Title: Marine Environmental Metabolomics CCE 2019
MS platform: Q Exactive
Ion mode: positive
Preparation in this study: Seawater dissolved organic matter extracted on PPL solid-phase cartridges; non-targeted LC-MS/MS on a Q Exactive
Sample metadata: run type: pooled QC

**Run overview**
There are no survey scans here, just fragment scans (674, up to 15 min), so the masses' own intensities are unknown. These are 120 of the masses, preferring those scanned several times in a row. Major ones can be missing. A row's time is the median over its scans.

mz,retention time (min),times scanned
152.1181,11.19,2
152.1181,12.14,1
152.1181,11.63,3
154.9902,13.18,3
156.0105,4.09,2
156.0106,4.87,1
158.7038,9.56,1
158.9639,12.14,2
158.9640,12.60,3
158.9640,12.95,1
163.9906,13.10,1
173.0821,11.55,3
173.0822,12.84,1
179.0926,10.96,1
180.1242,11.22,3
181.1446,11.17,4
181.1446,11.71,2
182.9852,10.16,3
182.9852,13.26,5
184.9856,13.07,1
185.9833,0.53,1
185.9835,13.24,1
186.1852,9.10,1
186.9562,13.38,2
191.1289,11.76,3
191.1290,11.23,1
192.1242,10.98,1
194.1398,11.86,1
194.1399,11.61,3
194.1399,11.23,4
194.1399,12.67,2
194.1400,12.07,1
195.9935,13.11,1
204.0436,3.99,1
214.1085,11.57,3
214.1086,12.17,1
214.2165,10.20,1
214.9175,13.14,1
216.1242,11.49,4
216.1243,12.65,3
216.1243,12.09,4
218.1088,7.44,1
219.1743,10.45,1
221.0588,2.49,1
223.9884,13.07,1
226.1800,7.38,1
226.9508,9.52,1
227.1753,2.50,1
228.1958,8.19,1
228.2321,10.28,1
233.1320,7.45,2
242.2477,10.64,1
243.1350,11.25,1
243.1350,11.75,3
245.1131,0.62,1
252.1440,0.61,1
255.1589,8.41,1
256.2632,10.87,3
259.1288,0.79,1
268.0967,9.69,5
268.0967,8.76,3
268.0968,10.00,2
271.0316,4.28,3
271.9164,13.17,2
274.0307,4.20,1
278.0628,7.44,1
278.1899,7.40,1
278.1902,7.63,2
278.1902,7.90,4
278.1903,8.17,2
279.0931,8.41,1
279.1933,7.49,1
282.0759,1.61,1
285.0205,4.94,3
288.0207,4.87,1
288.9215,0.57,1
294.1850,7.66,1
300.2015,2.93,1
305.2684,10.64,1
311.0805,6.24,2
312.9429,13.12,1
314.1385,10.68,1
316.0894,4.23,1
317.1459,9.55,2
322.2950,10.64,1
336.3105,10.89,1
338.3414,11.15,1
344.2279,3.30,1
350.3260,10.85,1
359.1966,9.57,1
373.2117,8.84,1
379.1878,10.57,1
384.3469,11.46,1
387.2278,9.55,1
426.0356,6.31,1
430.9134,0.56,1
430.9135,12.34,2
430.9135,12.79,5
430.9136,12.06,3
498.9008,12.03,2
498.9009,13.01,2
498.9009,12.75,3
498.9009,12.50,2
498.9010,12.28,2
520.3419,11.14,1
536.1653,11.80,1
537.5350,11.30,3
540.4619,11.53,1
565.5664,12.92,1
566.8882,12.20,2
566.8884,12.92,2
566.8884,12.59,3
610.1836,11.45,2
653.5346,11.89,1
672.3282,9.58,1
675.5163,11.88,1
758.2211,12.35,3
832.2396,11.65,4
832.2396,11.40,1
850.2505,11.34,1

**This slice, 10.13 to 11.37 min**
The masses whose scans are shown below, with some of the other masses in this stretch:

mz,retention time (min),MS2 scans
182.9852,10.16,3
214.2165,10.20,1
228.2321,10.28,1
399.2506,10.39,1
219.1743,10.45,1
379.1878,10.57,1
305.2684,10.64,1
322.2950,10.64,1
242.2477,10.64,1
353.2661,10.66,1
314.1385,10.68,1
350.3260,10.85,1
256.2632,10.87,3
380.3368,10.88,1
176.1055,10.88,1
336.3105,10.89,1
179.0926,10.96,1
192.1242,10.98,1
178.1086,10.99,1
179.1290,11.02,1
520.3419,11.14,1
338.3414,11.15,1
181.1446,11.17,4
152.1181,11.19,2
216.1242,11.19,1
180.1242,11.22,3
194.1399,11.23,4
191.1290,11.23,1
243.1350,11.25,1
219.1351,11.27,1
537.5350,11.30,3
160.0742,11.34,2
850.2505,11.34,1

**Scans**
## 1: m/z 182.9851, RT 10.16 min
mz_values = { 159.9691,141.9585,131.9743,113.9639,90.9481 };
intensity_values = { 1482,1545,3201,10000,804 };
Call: Likely inorganic or metal-containing ion.

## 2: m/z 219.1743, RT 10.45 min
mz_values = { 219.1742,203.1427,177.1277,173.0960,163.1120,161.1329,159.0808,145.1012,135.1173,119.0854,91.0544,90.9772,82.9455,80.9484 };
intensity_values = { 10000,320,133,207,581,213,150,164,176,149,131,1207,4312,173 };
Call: The ion is C15H23O+.

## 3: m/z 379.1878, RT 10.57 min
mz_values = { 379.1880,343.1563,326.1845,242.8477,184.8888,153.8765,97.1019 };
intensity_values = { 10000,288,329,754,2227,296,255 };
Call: Best ion formula, uncertain: C22H28NaO4+. A better scan would help confirm this.

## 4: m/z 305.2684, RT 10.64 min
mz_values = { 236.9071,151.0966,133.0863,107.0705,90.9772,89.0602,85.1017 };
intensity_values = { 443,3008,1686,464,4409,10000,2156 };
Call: [M+H]+ of C17H36O4; a weak lead is 2-[2-(2-undecoxyethoxy)ethoxy]ethanol, CCCCCCCCCCCOCCOCCOCCO or something close to it. Likely class: Organooxygen compounds.
Possible structures for C17H36O4 [M+H]+ (probability): 2-[2-(2-undecoxyethoxy)ethoxy]ethanol, CCCCCCCCCCCOCCOCCOCCO: 0.44; 2-[2-[2-(8-methyldecoxy)ethoxy]ethoxy]ethanol, CCC(C)CCCCCCCOCCOCCOCCO: 0.04; 2-[2-[2-(2-methyldecoxy)ethoxy]ethoxy]ethanol, CCCCCCCCC(C)COCCOCCOCCO: 0.03; not listed: 0.49
Fragment ions: m/z 151.0966 C6H15O4+; m/z 107.0705 C4H11O3+; m/z 85.1017 C6H13+

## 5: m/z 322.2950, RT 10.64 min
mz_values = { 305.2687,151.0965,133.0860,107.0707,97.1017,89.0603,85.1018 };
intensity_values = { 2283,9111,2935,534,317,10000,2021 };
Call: Appears at about the same time as scan 4, and the two masses fit one molecule, C17H36O4, as [M+H]+ there and [M+NH4]+ here. [M+NH4]+ of C17H36O4; a weak lead is 2-[2-(2-undecoxyethoxy)ethoxy]ethanol, CCCCCCCCCCCOCCOCCOCCO or something close to it. Likely class: Organooxygen compounds.
Fragment ions: m/z 305.2687 C17H37O4+ loss of NH3; m/z 151.0965 C6H15O4+; m/z 107.0707 C4H11O3+; m/z 85.1018 C6H13+

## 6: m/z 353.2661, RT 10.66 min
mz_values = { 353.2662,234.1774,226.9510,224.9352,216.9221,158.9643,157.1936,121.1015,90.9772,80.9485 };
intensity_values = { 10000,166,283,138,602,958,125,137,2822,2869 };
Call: The ion is C19H38NaO4+. This ion alone may not settle the call.

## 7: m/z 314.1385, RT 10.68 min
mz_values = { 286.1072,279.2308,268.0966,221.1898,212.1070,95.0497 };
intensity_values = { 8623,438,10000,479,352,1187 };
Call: [M+H]+ of C18H19NO4, probably Coumarin 314, CCOC(=O)c1cc2cc3c4c(c2oc1=O)CCCN4CCC3. Likely class: Coumarins and derivatives.
Possible structures for C18H19NO4 [M+H]+ (probability): Coumarin 314, CCOC(=O)c1cc2cc3c4c(c2oc1=O)CCCN4CCC3: 0.88; not listed: 0.12
Fragment ions: m/z 286.1072 C16H16NO4+ loss of C2H4; m/z 268.0966 C16H14NO3+ loss of C2H6O; m/z 95.0497 C6H7O+

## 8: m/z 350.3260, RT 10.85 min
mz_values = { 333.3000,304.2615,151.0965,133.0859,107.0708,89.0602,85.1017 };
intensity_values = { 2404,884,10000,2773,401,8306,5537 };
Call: [M+NH4]+ of C19H40O4; a weak lead is 2-[2-(2-tridecoxyethoxy)ethoxy]ethanol, CCCCCCCCCCCCCOCCOCCOCCO or something close to it.
Fragment ions: m/z 333.3000 C19H41O4+ loss of NH3; m/z 151.0965 C6H15O4+; m/z 107.0708 C4H11O3+; m/z 85.1017 C6H13+

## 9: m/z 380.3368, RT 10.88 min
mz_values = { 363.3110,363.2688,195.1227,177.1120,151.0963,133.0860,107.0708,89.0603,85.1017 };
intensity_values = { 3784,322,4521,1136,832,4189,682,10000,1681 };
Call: Likely 3,6,9,12-Tetraoxatetracosan-1-ol, CCCCCCCCCCCCOCCOCCOCCOCCO or a close isomer (C20H42O5, [M+NH4]+). Likely class: Organooxygen compounds.
Fragment ions: m/z 363.3110 C20H43O5+ loss of NH3; m/z 195.1227 C8H19O5+; m/z 151.0963 C6H15O4+; m/z 107.0708 C4H11O3+; m/z 85.1017 C6H13+

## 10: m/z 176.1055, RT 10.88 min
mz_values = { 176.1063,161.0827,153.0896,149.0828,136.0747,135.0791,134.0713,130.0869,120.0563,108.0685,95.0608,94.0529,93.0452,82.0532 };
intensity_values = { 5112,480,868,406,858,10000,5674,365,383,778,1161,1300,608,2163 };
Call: Low-mass fragments fit 134.0713 C7H8N3+. No formula scored well. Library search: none.

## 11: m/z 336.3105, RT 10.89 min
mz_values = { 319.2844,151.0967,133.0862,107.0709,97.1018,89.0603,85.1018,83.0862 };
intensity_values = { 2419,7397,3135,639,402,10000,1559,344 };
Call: Likely Triethylene Glycol Monododecyl Ether, CCCCCCCCCCCCOCCOCCOCCO or a close isomer (C18H38O4, [M+NH4]+). Likely class: Organooxygen compounds.
Fragment ions: m/z 319.2844 C18H39O4+ loss of NH3; m/z 151.0967 C6H15O4+; m/z 107.0709 C4H11O3+; m/z 97.1018 C7H13+; m/z 85.1018 C6H13+

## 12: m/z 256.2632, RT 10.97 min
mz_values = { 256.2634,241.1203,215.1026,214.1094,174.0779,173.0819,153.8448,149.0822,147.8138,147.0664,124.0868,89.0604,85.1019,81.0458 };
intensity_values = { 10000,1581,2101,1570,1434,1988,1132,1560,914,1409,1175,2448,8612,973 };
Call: The ion is C16H34NO+.

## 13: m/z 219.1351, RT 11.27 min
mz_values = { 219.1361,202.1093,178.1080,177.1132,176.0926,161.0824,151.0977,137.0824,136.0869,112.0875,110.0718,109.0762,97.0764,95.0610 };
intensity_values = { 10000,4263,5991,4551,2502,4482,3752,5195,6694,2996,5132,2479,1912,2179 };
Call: Best ion formula, uncertain: C10H15N6+.
Fragment ions: m/z 219.1361 C10H15N6+ precursor; m/z 202.1093 C10H12N5+ loss of NH3; m/z 161.0824 C8H9N4+ loss of C2H6N2; m/z 151.0977 C7H11N4+ loss of C3H4N2; m/z 137.0824 C6H9N4+ loss of C4H6N2; m/z 136.0869 C7H10N3+ loss of C3H5N3; m/z 112.0875 C5H10N3+; m/z 110.0718 C5H8N3+; m/z 109.0762 C6H9N2+; m/z 97.0764 C5H9N2+; m/z 95.0610 C5H7N2+

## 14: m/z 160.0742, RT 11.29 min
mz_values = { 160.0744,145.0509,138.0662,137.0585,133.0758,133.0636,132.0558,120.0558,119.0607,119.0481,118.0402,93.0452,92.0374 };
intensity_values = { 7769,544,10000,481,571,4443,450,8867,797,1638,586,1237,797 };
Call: Neutral losses: HCN to 133.0636. Low-mass fragments fit 145.0509 C7H5N4+, 120.0558 C6H6N3+, 119.0607 C7H7N2+, 118.0402 C6H4N3+, 93.0452 C5H5N2+. No formula scored well. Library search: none.

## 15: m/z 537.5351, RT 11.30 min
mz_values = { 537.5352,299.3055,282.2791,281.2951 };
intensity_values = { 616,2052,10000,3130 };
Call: Likely N-[2-(hexadecanoylamino)ethyl]hexadecanamide, CCCCCCCCCCCCCCCC(=O)NCCNC(=O)CCCCCCCCCCCCCCC or a close isomer (C34H68N2O2, [M+H]+). Likely class: Fatty Acyls.
Fragment ions: m/z 537.5352 C34H69N2O2+ precursor; m/z 299.3055 C18H39N2O+; m/z 282.2791 C18H36NO+; m/z 281.2951 C18H37N2+

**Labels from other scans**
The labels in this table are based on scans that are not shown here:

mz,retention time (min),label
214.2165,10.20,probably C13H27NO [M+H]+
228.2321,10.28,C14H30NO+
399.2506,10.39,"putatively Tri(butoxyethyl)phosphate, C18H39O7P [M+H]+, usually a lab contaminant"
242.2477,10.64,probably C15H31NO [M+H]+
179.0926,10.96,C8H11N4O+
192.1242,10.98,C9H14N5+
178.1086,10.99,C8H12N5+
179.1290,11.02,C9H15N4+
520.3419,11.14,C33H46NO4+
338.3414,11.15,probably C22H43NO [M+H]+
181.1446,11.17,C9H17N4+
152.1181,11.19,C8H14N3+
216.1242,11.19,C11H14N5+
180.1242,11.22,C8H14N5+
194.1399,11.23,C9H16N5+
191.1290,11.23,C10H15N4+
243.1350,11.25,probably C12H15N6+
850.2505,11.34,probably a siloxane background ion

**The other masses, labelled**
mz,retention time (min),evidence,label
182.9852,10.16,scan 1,probably an inorganic or metal-containing ion
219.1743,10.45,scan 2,probably C15H23O+
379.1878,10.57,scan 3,tentatively C22H28NaO4+
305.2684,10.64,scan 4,"tentatively 2-[2-(2-undecoxyethoxy)ethoxy]ethanol or an isomer, C17H36O4 [M+H]+, usually a lab contaminant"
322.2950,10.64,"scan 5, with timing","probably [M+NH4]+ of the molecule that gives 305.2684 (tentatively 2-[2-(2-undecoxyethoxy)ethoxy]ethanol or an isomer), usually a lab contaminant"
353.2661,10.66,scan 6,probably C19H38NaO4+
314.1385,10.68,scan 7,"likely Coumarin 314, C18H19NO4 [M+H]+, usually a lab contaminant"
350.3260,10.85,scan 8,"tentatively 2-[2-(2-tridecoxyethoxy)ethoxy]ethanol or an isomer, C19H40O4 [M+NH4]+, usually a lab contaminant"
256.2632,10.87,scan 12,probably C16H34NO+
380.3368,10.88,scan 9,"likely 3,6,9,12-Tetraoxatetracosan-1-ol or an isomer, C20H42O5 [M+NH4]+, usually a lab contaminant"
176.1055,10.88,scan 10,unlabelled
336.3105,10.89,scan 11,"likely Triethylene Glycol Monododecyl Ether or an isomer, C18H38O4 [M+NH4]+, usually a lab contaminant"
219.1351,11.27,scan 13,tentatively C10H15N6+
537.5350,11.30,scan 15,"likely N-[2-(hexadecanoylamino)ethyl]hexadecanamide or an isomer, C34H68N2O2 [M+H]+, usually a lab contaminant"
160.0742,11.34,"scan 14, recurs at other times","unlabelled (perhaps background, or a peak's tail)"

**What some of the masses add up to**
- At 10.64 min, 2 masses probably come from one molecule, tentatively 2-[2-(2-undecoxyethoxy)ethoxy]ethanol or an isomer (C17H36O4), usually a lab contaminant: 305.2684 [M+H]+ and 322.2950 [M+NH4]+.